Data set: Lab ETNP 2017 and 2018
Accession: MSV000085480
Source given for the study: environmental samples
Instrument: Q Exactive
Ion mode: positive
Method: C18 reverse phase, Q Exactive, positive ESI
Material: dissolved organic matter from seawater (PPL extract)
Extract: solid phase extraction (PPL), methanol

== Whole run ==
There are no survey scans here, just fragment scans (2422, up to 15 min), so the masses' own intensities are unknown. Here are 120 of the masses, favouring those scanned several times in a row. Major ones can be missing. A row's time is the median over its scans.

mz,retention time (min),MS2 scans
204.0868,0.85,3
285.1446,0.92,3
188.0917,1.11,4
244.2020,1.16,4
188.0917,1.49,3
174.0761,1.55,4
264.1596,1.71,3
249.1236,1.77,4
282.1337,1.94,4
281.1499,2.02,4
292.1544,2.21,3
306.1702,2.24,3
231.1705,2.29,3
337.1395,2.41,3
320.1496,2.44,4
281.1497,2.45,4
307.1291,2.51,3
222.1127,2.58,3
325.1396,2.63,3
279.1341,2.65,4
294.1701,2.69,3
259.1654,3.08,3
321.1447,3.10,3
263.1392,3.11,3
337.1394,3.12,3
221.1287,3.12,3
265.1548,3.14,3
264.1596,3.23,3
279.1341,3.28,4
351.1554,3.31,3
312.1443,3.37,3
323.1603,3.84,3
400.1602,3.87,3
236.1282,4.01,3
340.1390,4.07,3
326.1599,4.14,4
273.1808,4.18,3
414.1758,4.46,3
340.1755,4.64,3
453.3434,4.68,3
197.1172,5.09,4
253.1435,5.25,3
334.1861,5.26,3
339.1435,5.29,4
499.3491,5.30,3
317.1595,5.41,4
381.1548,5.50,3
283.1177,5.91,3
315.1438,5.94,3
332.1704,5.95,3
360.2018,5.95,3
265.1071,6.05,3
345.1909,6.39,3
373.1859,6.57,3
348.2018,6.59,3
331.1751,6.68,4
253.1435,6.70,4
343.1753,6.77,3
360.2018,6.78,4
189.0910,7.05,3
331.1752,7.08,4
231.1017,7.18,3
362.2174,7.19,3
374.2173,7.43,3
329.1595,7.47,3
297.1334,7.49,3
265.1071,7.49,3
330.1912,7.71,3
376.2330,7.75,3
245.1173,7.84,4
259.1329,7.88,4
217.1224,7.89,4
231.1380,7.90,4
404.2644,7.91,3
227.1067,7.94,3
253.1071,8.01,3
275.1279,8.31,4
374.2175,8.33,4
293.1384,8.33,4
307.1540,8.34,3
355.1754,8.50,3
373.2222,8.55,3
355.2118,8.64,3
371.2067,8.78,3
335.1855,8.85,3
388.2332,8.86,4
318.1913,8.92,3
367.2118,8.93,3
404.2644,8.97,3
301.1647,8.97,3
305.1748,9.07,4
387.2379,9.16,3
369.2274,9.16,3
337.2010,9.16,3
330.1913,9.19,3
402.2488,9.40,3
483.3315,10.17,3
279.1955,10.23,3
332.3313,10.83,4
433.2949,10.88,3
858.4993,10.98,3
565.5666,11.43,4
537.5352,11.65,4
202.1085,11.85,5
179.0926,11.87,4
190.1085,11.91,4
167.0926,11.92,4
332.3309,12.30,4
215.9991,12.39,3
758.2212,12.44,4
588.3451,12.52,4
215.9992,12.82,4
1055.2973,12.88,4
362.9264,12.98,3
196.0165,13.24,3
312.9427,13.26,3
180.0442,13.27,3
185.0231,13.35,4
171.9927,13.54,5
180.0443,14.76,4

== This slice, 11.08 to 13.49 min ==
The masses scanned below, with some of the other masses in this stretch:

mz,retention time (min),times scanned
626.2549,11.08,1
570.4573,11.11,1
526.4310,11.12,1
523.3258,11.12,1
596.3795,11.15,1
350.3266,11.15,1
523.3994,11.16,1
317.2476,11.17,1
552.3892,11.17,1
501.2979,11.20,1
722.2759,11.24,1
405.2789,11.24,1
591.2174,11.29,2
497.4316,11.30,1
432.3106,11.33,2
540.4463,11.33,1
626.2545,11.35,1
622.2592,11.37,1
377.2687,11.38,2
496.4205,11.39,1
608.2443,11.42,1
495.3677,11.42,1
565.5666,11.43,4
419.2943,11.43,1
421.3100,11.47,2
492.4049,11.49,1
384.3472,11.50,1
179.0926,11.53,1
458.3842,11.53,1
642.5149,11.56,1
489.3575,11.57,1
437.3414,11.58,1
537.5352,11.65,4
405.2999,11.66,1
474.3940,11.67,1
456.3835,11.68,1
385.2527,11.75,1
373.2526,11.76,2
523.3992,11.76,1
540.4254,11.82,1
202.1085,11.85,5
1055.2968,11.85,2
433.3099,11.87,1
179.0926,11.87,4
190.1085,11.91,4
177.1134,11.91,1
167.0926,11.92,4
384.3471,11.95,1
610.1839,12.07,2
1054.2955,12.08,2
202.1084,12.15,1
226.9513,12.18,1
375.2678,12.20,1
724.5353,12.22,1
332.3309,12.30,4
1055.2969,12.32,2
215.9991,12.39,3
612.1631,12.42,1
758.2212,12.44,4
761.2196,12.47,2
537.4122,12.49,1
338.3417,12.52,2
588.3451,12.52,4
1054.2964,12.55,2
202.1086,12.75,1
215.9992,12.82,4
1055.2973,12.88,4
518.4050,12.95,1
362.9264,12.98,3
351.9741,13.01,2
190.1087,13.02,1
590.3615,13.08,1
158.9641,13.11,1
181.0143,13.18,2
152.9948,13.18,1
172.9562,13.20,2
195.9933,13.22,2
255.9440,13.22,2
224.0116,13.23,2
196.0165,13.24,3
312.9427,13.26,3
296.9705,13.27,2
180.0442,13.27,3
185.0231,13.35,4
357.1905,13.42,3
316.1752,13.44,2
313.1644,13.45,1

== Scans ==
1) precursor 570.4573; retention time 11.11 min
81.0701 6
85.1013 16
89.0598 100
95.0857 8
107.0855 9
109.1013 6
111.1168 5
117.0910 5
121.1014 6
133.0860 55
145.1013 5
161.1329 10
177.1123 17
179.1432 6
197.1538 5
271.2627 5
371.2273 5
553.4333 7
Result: Likely formula C29H60O9 ([M+NH4]+, ion C29H64NO9+). (p = 0.95). Likely class: Organooxygen compounds.
Fragment ions: m/z 81.0701 C6H9+; m/z 85.1013 C6H13+; m/z 89.0598 C4H9O2+; m/z 95.0857 C7H11+; m/z 107.0855 C8H11+; m/z 109.1013 C8H13+; m/z 111.1168 C8H15+; m/z 117.0910 C6H13O2+; m/z 121.1014 C9H13+; m/z 133.0860 C6H13O3+; m/z 145.1013 C11H13+; m/z 161.1329 C12H17+; m/z 177.1123 C8H17O4+; m/z 179.1432 C12H19O+; m/z 197.1538 C12H21O2+; m/z 271.2627 C17H35O2+; m/z 371.2273 C16H35O9+

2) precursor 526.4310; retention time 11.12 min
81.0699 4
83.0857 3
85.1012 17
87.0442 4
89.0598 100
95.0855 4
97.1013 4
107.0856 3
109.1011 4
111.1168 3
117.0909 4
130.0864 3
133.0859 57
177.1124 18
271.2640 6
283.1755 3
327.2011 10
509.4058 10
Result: Likely formula C27H56O8 ([M+NH4]+, ion C27H60NO8+). (p = 0.94). Likely class: Organooxygen compounds.
Candidates for C27H56O8 [M+NH4]+, with the chance of each: 0.19 CCCCCCCCCCCCCOCCOCCOCCOCCOCCOCCOCCO; 0.10 CCCCCCCCCCCC(C)OCCOCCOCCOCCOCCOCCOCCO (in silico); 0.71 none of these
Fragment ions: m/z 85.1012 C6H13+; m/z 87.0442 C4H7O2+; m/z 97.1013 C7H13+; m/z 117.0909 C6H13O2+; m/z 271.2640 C17H35O2+; m/z 327.2011 C14H31O8+; m/z 509.4058 C27H57O8+ (NH3 lost)

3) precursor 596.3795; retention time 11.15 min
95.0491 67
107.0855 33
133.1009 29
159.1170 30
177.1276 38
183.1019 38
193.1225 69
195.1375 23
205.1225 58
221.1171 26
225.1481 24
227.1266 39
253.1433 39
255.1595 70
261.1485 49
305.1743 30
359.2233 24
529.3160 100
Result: Likely formula C32H50O9 ([M+NH4]+, ion C32H54NO9+). (p = 0.84).
Fragment ions: m/z 95.0491 C6H7O+; m/z 107.0855 C8H11+; m/z 133.1009 C10H13+; m/z 159.1170 C12H15+; m/z 177.1276 C12H17O+; m/z 183.1019 C10H15O3+; m/z 193.1225 C12H17O2+; m/z 195.1375 C12H19O2+; m/z 205.1225 C13H17O2+; m/z 221.1171 C13H17O3+; m/z 225.1481 C13H21O3+; m/z 253.1433 C14H21O4+; m/z 255.1595 C14H23O4+; m/z 261.1485 C16H21O3+; m/z 305.1743 C18H25O4+; m/z 529.3160 C31H45O7+

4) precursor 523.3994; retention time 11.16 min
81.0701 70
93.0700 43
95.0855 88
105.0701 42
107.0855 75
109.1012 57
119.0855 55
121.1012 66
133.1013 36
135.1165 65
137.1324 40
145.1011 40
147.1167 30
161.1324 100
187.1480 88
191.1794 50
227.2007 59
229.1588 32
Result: Likely formula C31H54O6 ([M+H]+, ion C31H55O6+). (p = 0.82).
Fragment ions: m/z 81.0701 C6H9+; m/z 93.0700 C7H9+; m/z 95.0855 C7H11+; m/z 105.0701 C8H9+; m/z 107.0855 C8H11+; m/z 109.1012 C8H13+; m/z 119.0855 C9H11+; m/z 121.1012 C9H13+; m/z 133.1013 C10H13+; m/z 135.1165 C10H15+; m/z 137.1324 C10H17+; m/z 145.1011 C11H13+; m/z 147.1167 C11H15+; m/z 161.1324 C12H17+; m/z 187.1480 C14H19+; m/z 191.1794 C14H23+; m/z 227.2007 C14H27O2+; m/z 229.1588 C16H21O+

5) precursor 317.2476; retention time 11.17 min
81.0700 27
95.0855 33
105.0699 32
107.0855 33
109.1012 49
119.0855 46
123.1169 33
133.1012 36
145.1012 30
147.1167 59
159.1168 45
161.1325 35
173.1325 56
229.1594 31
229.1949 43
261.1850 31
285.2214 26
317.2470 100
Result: The ion is C21H33O2+. (p = 1.00).
Fragment ions: m/z 81.0700 C6H9+; m/z 95.0855 C7H11+; m/z 105.0699 C8H9+; m/z 107.0855 C8H11+; m/z 109.1012 C8H13+; m/z 119.0855 C9H11+; m/z 123.1169 C9H15+; m/z 133.1012 C10H13+; m/z 145.1012 C11H13+; m/z 147.1167 C11H15+; m/z 159.1168 C12H15+; m/z 161.1325 C12H17+; m/z 173.1325 C13H17+; m/z 229.1594 C16H21O+ (C5H12O lost); m/z 229.1949 C17H25+ (C4H8O2 lost); m/z 261.1850 C17H25O2+ (C4H8 lost); m/z 285.2214 C20H29O+ (CH4O lost); m/z 317.2470 C21H33O2+ precursor

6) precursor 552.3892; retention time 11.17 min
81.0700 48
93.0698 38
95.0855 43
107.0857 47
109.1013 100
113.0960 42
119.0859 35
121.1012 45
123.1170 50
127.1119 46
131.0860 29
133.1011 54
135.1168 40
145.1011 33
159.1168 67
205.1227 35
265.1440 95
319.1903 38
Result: Likely formula C31H50O7 ([M+NH4]+, ion C31H54NO7+). (p = 0.96).
Fragment ions: m/z 81.0700 C6H9+; m/z 93.0698 C7H9+; m/z 95.0855 C7H11+; m/z 107.0857 C8H11+; m/z 109.1013 C8H13+; m/z 113.0960 C7H13O+; m/z 119.0859 C9H11+; m/z 121.1012 C9H13+; m/z 123.1170 C9H15+; m/z 127.1119 C8H15O+; m/z 131.0860 C10H11+; m/z 133.1011 C10H13+; m/z 135.1168 C10H15+; m/z 145.1011 C11H13+; m/z 159.1168 C12H15+; m/z 205.1227 C13H17O2+; m/z 265.1440 C15H21O4+; m/z 319.1903 C19H27O4+

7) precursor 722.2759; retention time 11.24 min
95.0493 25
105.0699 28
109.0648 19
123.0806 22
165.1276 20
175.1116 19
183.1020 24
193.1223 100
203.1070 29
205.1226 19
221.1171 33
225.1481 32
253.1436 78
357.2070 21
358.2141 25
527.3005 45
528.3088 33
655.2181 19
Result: By mass alone: 165.1276 C11H17O+, 123.0806 C8H11O+, 109.0648 C7H9O+, 105.0699 C8H9+, 95.0493 C6H7O+. No formula scored well. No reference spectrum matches.

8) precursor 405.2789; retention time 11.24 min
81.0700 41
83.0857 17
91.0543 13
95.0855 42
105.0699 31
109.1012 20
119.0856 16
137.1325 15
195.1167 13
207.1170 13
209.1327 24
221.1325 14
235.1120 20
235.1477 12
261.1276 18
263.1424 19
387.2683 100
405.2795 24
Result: The ion is C28H37O2+. (p = 0.97).
Fragment ions: m/z 81.0700 C6H9+; m/z 83.0857 C6H11+; m/z 91.0543 C7H7+; m/z 95.0855 C7H11+; m/z 105.0699 C8H9+; m/z 109.1012 C8H13+; m/z 119.0856 C9H11+; m/z 137.1325 C10H17+; m/z 195.1167 C15H15+; m/z 207.1170 C16H15+; m/z 209.1327 C16H17+; m/z 221.1325 C17H17+; m/z 235.1120 C17H15O+; m/z 235.1477 C18H19+; m/z 261.1276 C19H17O+; m/z 263.1424 C19H19O+; m/z 387.2683 C28H35O+ (H2O lost); m/z 405.2795 C28H37O2+ precursor

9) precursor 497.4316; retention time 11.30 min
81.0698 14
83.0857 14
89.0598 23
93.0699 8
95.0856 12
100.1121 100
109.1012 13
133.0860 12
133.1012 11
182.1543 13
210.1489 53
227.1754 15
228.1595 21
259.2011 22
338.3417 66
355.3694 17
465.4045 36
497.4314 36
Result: Likely formula C29H56N2O4 ([M+H]+, ion C29H57N2O4+). (p = 0.95).
Fragment ions: m/z 81.0698 C6H9+; m/z 83.0857 C6H11+; m/z 93.0699 C7H9+; m/z 95.0856 C7H11+; m/z 100.1121 C6H14N+; m/z 109.1012 C8H13+; m/z 133.1012 C10H13+; m/z 182.1543 C11H20NO+; m/z 210.1489 C12H20NO2+; m/z 227.1754 C12H23N2O2+; m/z 228.1595 C12H22NO3+; m/z 259.2011 C13H27N2O3+; m/z 338.3417 C22H44NO+; m/z 355.3694 C22H47N2O+; m/z 465.4045 C28H53N2O3+ (CH4O lost); m/z 497.4314 C29H57N2O4+ precursor

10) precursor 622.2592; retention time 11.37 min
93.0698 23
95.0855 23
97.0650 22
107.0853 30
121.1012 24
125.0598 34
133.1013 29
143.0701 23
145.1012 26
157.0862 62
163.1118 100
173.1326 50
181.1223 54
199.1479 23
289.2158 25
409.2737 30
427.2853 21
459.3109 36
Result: By mass alone: 173.1326 C13H17+, 163.1118 C11H15O+, 157.0862 C8H13O3+, 145.1012 C11H13+, 143.0701 C7H11O3+, 133.1013 C10H13+, 125.0598 C7H9O2+, 121.1012 C9H13+, 107.0853 C8H11+, 97.0650 C6H9O+, 95.0855 C7H11+, 93.0698 C7H9+. No formula scored well. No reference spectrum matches.

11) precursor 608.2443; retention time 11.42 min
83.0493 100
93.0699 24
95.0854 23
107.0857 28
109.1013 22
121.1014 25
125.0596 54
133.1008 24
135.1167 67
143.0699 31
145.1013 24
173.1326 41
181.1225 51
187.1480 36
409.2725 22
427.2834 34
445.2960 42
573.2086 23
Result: Losses from the precursor: H2O + NH3 to 573.2086. Candidate ion formulas, none certain: C28H38N3O12+ 0.64. If C28H38N3O12+: fragment formulas: 573.2086 C28H33N2O11+, 187.1480 C14H19+, 181.1225 C11H17O2+, 173.1326 C13H17+, 145.1013 C11H13+, 143.0699 C7H11O3+, 135.1167 C10H15+, 133.1008 C10H13+, 125.0596 C7H9O2+, 121.1014 C9H13+, 109.1013 C8H13+, 107.0857 C8H11+, 95.0854 C7H11+, 93.0699 C7H9+, 83.0493 C5H7O+. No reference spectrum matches.

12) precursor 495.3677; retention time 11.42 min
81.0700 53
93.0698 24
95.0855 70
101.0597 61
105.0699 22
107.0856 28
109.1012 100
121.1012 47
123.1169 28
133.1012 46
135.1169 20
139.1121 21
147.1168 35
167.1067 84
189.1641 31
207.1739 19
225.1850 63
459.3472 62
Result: Likely formula C29H50O6 ([M+H]+, ion C29H51O6+). (p = 0.85).
Fragment ions: m/z 81.0700 C6H9+; m/z 93.0698 C7H9+; m/z 95.0855 C7H11+; m/z 101.0597 C5H9O2+; m/z 105.0699 C8H9+; m/z 107.0856 C8H11+; m/z 109.1012 C8H13+; m/z 121.1012 C9H13+; m/z 123.1169 C9H15+; m/z 133.1012 C10H13+; m/z 135.1169 C10H15+; m/z 139.1121 C9H15O+; m/z 147.1168 C11H15+; m/z 167.1067 C10H15O2+; m/z 189.1641 C14H21+; m/z 207.1739 C14H23O+; m/z 225.1850 C14H25O2+; m/z 459.3472 C29H47O4+ (2 H2O lost)

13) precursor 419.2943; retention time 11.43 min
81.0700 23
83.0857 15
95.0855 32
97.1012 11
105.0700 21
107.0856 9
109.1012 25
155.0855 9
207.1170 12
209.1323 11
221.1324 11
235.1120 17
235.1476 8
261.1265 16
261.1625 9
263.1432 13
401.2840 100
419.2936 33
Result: The ion is C29H39O2+. (p = 0.91).
Fragment ions: m/z 81.0700 C6H9+; m/z 83.0857 C6H11+; m/z 95.0855 C7H11+; m/z 97.1012 C7H13+; m/z 105.0700 C8H9+; m/z 107.0856 C8H11+; m/z 109.1012 C8H13+; m/z 155.0855 C12H11+; m/z 207.1170 C16H15+; m/z 209.1323 C16H17+; m/z 221.1324 C17H17+; m/z 235.1120 C17H15O+; m/z 235.1476 C18H19+; m/z 261.1265 C19H17O+; m/z 263.1432 C19H19O+; m/z 401.2840 C29H37O+ (H2O lost); m/z 419.2936 C29H39O2+ precursor

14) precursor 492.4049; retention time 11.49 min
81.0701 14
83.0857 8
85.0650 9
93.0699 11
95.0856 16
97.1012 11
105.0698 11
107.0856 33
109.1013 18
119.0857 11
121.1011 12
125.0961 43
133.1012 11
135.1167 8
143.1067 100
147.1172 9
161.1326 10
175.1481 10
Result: Likely formula C30H50O4 ([M+NH4]+, ion C30H54NO4+). (p = 0.95).
Fragment ions: m/z 81.0701 C6H9+; m/z 83.0857 C6H11+; m/z 85.0650 C5H9O+; m/z 93.0699 C7H9+; m/z 95.0856 C7H11+; m/z 97.1012 C7H13+; m/z 105.0698 C8H9+; m/z 107.0856 C8H11+; m/z 109.1013 C8H13+; m/z 119.0857 C9H11+; m/z 121.1011 C9H13+; m/z 125.0961 C8H13O+; m/z 133.1012 C10H13+; m/z 135.1167 C10H15+; m/z 143.1067 C8H15O2+; m/z 147.1172 C11H15+; m/z 161.1326 C12H17+; m/z 175.1481 C13H19+

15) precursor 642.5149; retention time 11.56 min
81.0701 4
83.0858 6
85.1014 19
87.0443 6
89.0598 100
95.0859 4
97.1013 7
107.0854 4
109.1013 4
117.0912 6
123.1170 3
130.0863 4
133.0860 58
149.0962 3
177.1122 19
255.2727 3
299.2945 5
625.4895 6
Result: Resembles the [M+NH4]+ spectrum of Polidocanol (CCCCCCCCCCCCOCCOCCOCCOCCOCCOCCOCCOCCOCCO, m/z 600.4681); the precursor differs by +C3H6. 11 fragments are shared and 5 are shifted. That gives C33H68O10 ([M+NH4]+). Treat the relationship as a lead only.
Fragment ions: m/z 83.0858 C6H11+; m/z 85.1014 C6H13+; m/z 87.0443 C4H7O2+; m/z 89.0598 C4H9O2+; m/z 97.1013 C7H13+; m/z 117.0912 C6H13O2+; m/z 133.0860 C6H13O3+; m/z 177.1122 C8H17O4+; m/z 299.2945 C19H39O2+; m/z 625.4895 C33H69O10+ (NH3 lost)

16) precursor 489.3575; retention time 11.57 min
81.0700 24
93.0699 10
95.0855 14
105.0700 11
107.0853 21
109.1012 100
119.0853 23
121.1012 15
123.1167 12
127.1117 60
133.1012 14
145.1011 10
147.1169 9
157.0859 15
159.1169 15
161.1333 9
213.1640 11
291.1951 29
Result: The ion is C30H49O5+. (p = 0.99).
Fragment ions: m/z 81.0700 C6H9+; m/z 93.0699 C7H9+; m/z 95.0855 C7H11+; m/z 105.0700 C8H9+; m/z 107.0853 C8H11+; m/z 109.1012 C8H13+; m/z 119.0853 C9H11+; m/z 121.1012 C9H13+; m/z 123.1167 C9H15+; m/z 127.1117 C8H15O+; m/z 133.1012 C10H13+; m/z 145.1011 C11H13+; m/z 147.1169 C11H15+; m/z 157.0859 C8H13O3+; m/z 159.1169 C12H15+; m/z 161.1333 C12H17+; m/z 213.1640 C16H21+; m/z 291.1951 C18H27O3+

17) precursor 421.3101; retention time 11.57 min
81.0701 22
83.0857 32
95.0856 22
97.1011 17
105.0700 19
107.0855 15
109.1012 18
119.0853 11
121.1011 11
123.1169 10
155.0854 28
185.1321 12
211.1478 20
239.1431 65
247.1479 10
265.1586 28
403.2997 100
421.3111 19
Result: The ion is C29H41O2+. (p = 0.99).
Fragment ions: m/z 81.0701 C6H9+; m/z 83.0857 C6H11+; m/z 95.0856 C7H11+; m/z 97.1011 C7H13+; m/z 105.0700 C8H9+; m/z 107.0855 C8H11+; m/z 109.1012 C8H13+; m/z 119.0853 C9H11+; m/z 121.1011 C9H13+; m/z 123.1169 C9H15+; m/z 155.0854 C12H11+; m/z 185.1321 C14H17+; m/z 211.1478 C16H19+; m/z 239.1431 C17H19O+; m/z 247.1479 C19H19+; m/z 265.1586 C19H21O+; m/z 403.2997 C29H39O+ (H2O lost); m/z 421.3111 C29H41O2+ precursor

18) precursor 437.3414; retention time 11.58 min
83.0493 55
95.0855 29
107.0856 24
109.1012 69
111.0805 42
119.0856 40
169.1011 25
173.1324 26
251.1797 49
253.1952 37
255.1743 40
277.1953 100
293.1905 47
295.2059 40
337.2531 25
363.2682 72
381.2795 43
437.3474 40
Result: The ion is C30H45O2+. (p = 0.99).
Fragment ions: m/z 83.0493 C5H7O+; m/z 95.0855 C7H11+; m/z 107.0856 C8H11+; m/z 109.1012 C8H13+; m/z 111.0805 C7H11O+; m/z 119.0856 C9H11+; m/z 169.1011 C13H13+; m/z 173.1324 C13H17+; m/z 251.1797 C19H23+; m/z 253.1952 C19H25+; m/z 255.1743 C18H23O+; m/z 277.1953 C21H25+; m/z 293.1905 C21H25O+; m/z 295.2059 C21H27O+; m/z 337.2531 C24H33O+; m/z 363.2682 C26H35O+ (C4H10O lost); m/z 381.2795 C26H37O2+ (C4H8 lost)

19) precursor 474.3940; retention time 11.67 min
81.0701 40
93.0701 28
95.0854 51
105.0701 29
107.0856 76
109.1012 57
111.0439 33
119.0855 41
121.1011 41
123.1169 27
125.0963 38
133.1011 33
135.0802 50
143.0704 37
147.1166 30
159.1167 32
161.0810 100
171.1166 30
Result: Likely formula C30H48O3 ([M+NH4]+, ion C30H52NO3+). (p = 0.86).
Fragment ions: m/z 81.0701 C6H9+; m/z 93.0701 C7H9+; m/z 95.0854 C7H11+; m/z 105.0701 C8H9+; m/z 107.0856 C8H11+; m/z 109.1012 C8H13+; m/z 111.0439 C6H7O2+; m/z 119.0855 C9H11+; m/z 121.1011 C9H13+; m/z 123.1169 C9H15+; m/z 125.0963 C8H13O+; m/z 133.1011 C10H13+; m/z 135.0802 C9H11O+; m/z 143.0704 C7H11O3+; m/z 147.1166 C11H15+; m/z 159.1167 C12H15+; m/z 171.1166 C13H15+

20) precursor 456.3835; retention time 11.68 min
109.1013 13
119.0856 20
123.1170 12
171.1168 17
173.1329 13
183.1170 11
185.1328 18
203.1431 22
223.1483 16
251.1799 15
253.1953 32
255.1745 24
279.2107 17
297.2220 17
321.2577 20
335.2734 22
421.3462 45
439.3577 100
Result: Tentative composition C30H50NO2+. (p = 0.84).
Fragment ions: m/z 109.1013 C8H13+; m/z 119.0856 C9H11+; m/z 123.1170 C9H15+; m/z 171.1168 C13H15+; m/z 173.1329 C13H17+; m/z 183.1170 C14H15+; m/z 185.1328 C14H17+; m/z 203.1431 C14H19O+; m/z 223.1483 C17H19+; m/z 253.1953 C19H25+; m/z 255.1745 C18H23O+; m/z 297.2220 C21H29O+; m/z 421.3462 C30H45O+ (H2O + NH3 lost); m/z 439.3577 C30H47O2+ (NH3 lost)

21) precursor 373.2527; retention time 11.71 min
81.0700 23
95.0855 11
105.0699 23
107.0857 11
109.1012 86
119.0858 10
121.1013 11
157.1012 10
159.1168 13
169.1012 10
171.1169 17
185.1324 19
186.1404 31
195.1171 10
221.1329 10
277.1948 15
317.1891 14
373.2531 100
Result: Level 4: C27H33O+.
Fragment ions: m/z 81.0700 C6H9+; m/z 95.0855 C7H11+; m/z 105.0699 C8H9+; m/z 107.0857 C8H11+; m/z 109.1012 C8H13+; m/z 119.0858 C9H11+; m/z 121.1013 C9H13+; m/z 157.1012 C12H13+; m/z 159.1168 C12H15+; m/z 169.1012 C13H13+; m/z 171.1169 C13H15+; m/z 185.1324 C14H17+; m/z 186.1404 C14H18+•; m/z 195.1171 C15H15+; m/z 221.1329 C17H17+; m/z 277.1948 C21H25+ (C6H8O lost); m/z 317.1891 C23H25O+ (C4H8 lost); m/z 373.2531 C27H33O+ precursor

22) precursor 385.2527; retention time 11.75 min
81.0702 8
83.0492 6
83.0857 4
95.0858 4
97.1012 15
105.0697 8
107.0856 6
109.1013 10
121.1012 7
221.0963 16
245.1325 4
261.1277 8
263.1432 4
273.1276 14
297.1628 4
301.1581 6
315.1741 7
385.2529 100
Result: By mass alone: 121.1012 C9H13+, 109.1013 C8H13+, 107.0856 C8H11+, 105.0697 C8H9+, 97.1012 C7H13+, 95.0858 C7H11+, 83.0857 C6H11+, 83.0492 C5H7O+, 81.0702 C6H9+. No formula scored well. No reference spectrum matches.

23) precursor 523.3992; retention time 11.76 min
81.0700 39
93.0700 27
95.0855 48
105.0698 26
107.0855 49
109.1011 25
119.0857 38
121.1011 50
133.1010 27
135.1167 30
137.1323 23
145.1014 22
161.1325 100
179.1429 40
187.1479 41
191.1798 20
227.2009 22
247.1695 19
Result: Tentative composition C31H55O6+. (p = 0.84).
Fragment ions: m/z 81.0700 C6H9+; m/z 93.0700 C7H9+; m/z 95.0855 C7H11+; m/z 105.0698 C8H9+; m/z 107.0855 C8H11+; m/z 109.1011 C8H13+; m/z 119.0857 C9H11+; m/z 121.1011 C9H13+; m/z 133.1010 C10H13+; m/z 135.1167 C10H15+; m/z 137.1323 C10H17+; m/z 145.1014 C11H13+; m/z 161.1325 C12H17+; m/z 179.1429 C12H19O+; m/z 187.1479 C14H19+; m/z 191.1798 C14H23+; m/z 227.2009 C14H27O2+; m/z 247.1695 C16H23O2+

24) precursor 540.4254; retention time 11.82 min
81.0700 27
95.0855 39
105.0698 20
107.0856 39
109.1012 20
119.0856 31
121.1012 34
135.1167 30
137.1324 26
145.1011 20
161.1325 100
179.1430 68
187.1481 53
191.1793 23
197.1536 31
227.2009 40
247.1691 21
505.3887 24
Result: Likely formula C31H54O6 ([M+NH4]+, ion C31H58NO6+). (p = 0.98).
Fragment ions: m/z 81.0700 C6H9+; m/z 95.0855 C7H11+; m/z 105.0698 C8H9+; m/z 107.0856 C8H11+; m/z 109.1012 C8H13+; m/z 119.0856 C9H11+; m/z 121.1012 C9H13+; m/z 135.1167 C10H15+; m/z 137.1324 C10H17+; m/z 145.1011 C11H13+; m/z 161.1325 C12H17+; m/z 179.1430 C12H19O+; m/z 187.1481 C14H19+; m/z 191.1793 C14H23+; m/z 197.1536 C12H21O2+; m/z 227.2009 C14H27O2+; m/z 247.1691 C16H23O2+; m/z 505.3887 C31H53O5+ (H2O + NH3 lost)

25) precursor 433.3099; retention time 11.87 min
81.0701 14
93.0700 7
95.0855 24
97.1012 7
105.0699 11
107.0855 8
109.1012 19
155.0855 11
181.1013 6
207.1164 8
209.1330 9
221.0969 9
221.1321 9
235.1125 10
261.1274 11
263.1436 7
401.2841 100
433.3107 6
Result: Tentative composition C30H41O2+. (p = 0.82).
Fragment ions: m/z 81.0701 C6H9+; m/z 93.0700 C7H9+; m/z 95.0855 C7H11+; m/z 97.1012 C7H13+; m/z 105.0699 C8H9+; m/z 107.0855 C8H11+; m/z 109.1012 C8H13+; m/z 155.0855 C12H11+; m/z 181.1013 C14H13+; m/z 207.1164 C16H15+; m/z 209.1330 C16H17+; m/z 221.0969 C16H13O+; m/z 221.1321 C17H17+; m/z 235.1125 C17H15O+; m/z 261.1274 C19H17O+; m/z 263.1436 C19H19O+; m/z 401.2841 C29H37O+ (CH4O lost); m/z 433.3107 C30H41O2+ precursor

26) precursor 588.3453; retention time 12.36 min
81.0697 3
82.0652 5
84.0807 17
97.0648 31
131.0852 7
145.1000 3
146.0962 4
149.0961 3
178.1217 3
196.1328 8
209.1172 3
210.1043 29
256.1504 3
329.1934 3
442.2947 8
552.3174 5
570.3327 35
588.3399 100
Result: By mass alone: 149.0961 C10H13O+, 146.0962 C10H12N+, 131.0852 C10H11+, 97.0648 C6H9O+, 84.0807 C5H10N+, 82.0652 C5H8N+, 81.0697 C6H9+. Possible markers: 84.0807 (lysine or pipecolate immonium). No formula scored well. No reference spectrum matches.

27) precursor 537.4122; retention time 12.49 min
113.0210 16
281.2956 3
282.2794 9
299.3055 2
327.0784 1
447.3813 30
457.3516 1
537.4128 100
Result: No formula scored well. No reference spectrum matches.

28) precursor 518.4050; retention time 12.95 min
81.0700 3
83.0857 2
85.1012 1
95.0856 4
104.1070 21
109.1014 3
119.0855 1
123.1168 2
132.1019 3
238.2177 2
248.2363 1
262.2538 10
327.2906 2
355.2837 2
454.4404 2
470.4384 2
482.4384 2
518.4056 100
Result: [M+H]+ of C28H55NO7; a weak lead is LDGCC 18:0, CCCCCCCCCCCCCCCCCC(=O)OCC(O)COC(OCC[N+](C)(C)C)C(=O)[O-] or something close to it. (p = 0.57).
Fragment ions: m/z 81.0700 C6H9+; m/z 83.0857 C6H11+; m/z 85.1012 C6H13+; m/z 95.0856 C7H11+; m/z 104.1070 C5H14NO+; m/z 109.1014 C8H13+; m/z 119.0855 C9H11+; m/z 123.1168 C9H15+; m/z 132.1019 C6H14NO2+; m/z 262.2538 C18H32N+; m/z 355.2837 C21H39O4+; m/z 518.4056 C28H56NO7+ precursor

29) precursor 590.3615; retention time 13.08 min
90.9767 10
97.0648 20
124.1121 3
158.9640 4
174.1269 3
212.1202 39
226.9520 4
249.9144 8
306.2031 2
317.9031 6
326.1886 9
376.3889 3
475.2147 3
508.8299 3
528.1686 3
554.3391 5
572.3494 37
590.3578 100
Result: By mass alone: 124.1121 C8H14N+, 97.0648 C6H9O+. Candidate ion formulas, none certain: C28H58NNaO6PS+ 0.16. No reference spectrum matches.

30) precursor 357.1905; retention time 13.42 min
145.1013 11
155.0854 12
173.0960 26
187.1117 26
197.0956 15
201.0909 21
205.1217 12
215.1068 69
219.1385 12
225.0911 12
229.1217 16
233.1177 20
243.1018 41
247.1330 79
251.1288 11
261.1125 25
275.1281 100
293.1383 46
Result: Likely formula C18H28O7 ([M+H]+, ion C18H29O7+). (p = 0.88).
Fragment ions: m/z 145.1013 C11H13+; m/z 155.0854 C12H11+; m/z 173.0960 C12H13O+; m/z 187.1117 C13H15O+; m/z 205.1217 C13H17O2+; m/z 219.1385 C14H19O2+; m/z 225.0911 C15H13O2+; m/z 229.1217 C15H17O2+; m/z 243.1018 C15H15O3+; m/z 247.1330 C15H19O3+; m/z 251.1288 C14H19O4+; m/z 261.1125 C15H17O4+; m/z 275.1281 C16H19O4+; m/z 293.1383 C16H21O5+

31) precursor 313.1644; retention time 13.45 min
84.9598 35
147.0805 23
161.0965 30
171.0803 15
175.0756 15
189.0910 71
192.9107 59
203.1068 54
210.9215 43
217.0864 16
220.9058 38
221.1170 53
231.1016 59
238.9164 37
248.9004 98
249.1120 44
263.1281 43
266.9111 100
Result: Likely formula C16H24O6 ([M+H]+, ion C16H25O6+). Much of the strong signal is not assigned to this ion.

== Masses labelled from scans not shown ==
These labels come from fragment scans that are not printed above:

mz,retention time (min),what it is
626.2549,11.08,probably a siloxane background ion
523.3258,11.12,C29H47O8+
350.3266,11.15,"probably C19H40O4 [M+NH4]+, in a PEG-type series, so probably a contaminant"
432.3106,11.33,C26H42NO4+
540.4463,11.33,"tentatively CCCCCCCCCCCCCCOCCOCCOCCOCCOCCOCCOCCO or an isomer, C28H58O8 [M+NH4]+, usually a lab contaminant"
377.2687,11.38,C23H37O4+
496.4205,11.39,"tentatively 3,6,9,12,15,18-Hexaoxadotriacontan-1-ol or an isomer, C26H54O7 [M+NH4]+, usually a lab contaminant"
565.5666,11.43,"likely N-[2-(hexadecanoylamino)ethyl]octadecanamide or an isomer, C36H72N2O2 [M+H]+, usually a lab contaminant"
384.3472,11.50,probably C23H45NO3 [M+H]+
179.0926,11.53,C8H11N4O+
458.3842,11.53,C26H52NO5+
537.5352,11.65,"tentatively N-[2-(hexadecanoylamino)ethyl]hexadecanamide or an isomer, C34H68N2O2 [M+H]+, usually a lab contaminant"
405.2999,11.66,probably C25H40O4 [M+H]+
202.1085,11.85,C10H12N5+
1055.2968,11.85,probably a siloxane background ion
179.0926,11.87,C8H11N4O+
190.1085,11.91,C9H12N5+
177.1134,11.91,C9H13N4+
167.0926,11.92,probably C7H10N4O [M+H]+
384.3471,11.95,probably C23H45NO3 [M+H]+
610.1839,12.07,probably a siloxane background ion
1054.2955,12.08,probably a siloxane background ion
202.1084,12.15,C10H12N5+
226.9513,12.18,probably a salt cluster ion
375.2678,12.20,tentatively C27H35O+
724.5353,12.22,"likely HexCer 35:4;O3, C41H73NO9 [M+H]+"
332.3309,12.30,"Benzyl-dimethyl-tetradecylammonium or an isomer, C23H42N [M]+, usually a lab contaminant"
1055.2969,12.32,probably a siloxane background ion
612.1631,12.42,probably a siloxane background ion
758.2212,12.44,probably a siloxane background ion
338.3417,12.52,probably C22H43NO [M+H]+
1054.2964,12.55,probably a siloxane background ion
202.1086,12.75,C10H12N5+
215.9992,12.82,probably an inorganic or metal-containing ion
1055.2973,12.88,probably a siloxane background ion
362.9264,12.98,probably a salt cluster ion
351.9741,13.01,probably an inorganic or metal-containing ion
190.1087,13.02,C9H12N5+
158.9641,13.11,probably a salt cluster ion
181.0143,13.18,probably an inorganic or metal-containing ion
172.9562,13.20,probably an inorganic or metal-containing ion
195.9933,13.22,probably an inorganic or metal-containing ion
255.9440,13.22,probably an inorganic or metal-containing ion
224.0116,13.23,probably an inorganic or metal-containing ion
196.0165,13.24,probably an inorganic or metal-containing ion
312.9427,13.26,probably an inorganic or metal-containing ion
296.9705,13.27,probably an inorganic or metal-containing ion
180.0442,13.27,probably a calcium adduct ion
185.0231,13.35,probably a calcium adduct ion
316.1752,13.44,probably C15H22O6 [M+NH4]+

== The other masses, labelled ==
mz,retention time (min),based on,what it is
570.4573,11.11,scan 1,"probably C29H60O9 [M+NH4]+, in a PEG-type series, so probably a contaminant"
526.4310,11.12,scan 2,"probably C27H56O8 [M+NH4]+, in a PEG-type series, so probably a contaminant"
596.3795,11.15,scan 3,probably C32H50O9 [M+NH4]+
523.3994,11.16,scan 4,probably C31H54O6 [M+H]+
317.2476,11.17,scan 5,C21H33O2+
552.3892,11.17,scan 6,probably C31H50O7 [M+NH4]+
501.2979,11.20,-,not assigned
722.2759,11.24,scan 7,not assigned
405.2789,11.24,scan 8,C28H37O2+
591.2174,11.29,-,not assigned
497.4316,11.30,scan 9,probably C29H56N2O4 [M+H]+
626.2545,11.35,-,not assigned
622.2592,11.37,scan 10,not assigned
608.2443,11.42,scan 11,not assigned
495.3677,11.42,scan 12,probably C29H50O6 [M+H]+
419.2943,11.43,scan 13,C29H39O2+
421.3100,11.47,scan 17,C29H41O2+
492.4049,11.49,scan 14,probably C30H50O4 [M+NH4]+
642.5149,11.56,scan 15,"probably C33H68O10 [M+NH4]+, in a PEG-type series, so probably a contaminant"
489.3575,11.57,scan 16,C30H49O5+
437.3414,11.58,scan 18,C30H45O2+
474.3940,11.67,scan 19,probably C30H48O3 [M+NH4]+
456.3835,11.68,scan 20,tentatively C30H50NO2+
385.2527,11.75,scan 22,not assigned
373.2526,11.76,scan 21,C27H33O+
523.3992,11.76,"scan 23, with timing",probably [M+H]+ of the molecule that gives 540.4254 (C31H54O6)
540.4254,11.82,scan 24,probably C31H54O6 [M+NH4]+
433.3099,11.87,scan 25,tentatively C30H41O2+
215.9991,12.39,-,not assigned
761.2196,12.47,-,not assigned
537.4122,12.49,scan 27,not assigned
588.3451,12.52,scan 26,not assigned
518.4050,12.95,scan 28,"tentatively LDGCC 18:0 or an isomer, C28H55NO7 [M+H]+"
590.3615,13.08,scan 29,not assigned
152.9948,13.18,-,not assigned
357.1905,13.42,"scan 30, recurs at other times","probably C18H28O7 [M+H]+ (perhaps background, or a peak's tail)"
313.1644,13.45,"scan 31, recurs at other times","probably C16H24O6 [M+H]+ (the spectrum may be mixed) (perhaps background, or a peak's tail)"

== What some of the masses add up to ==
- At 11.82 min, 2 masses probably come from one molecule, C31H54O6: 540.4254 [M+NH4]+ and 523.3992 [M+H]+.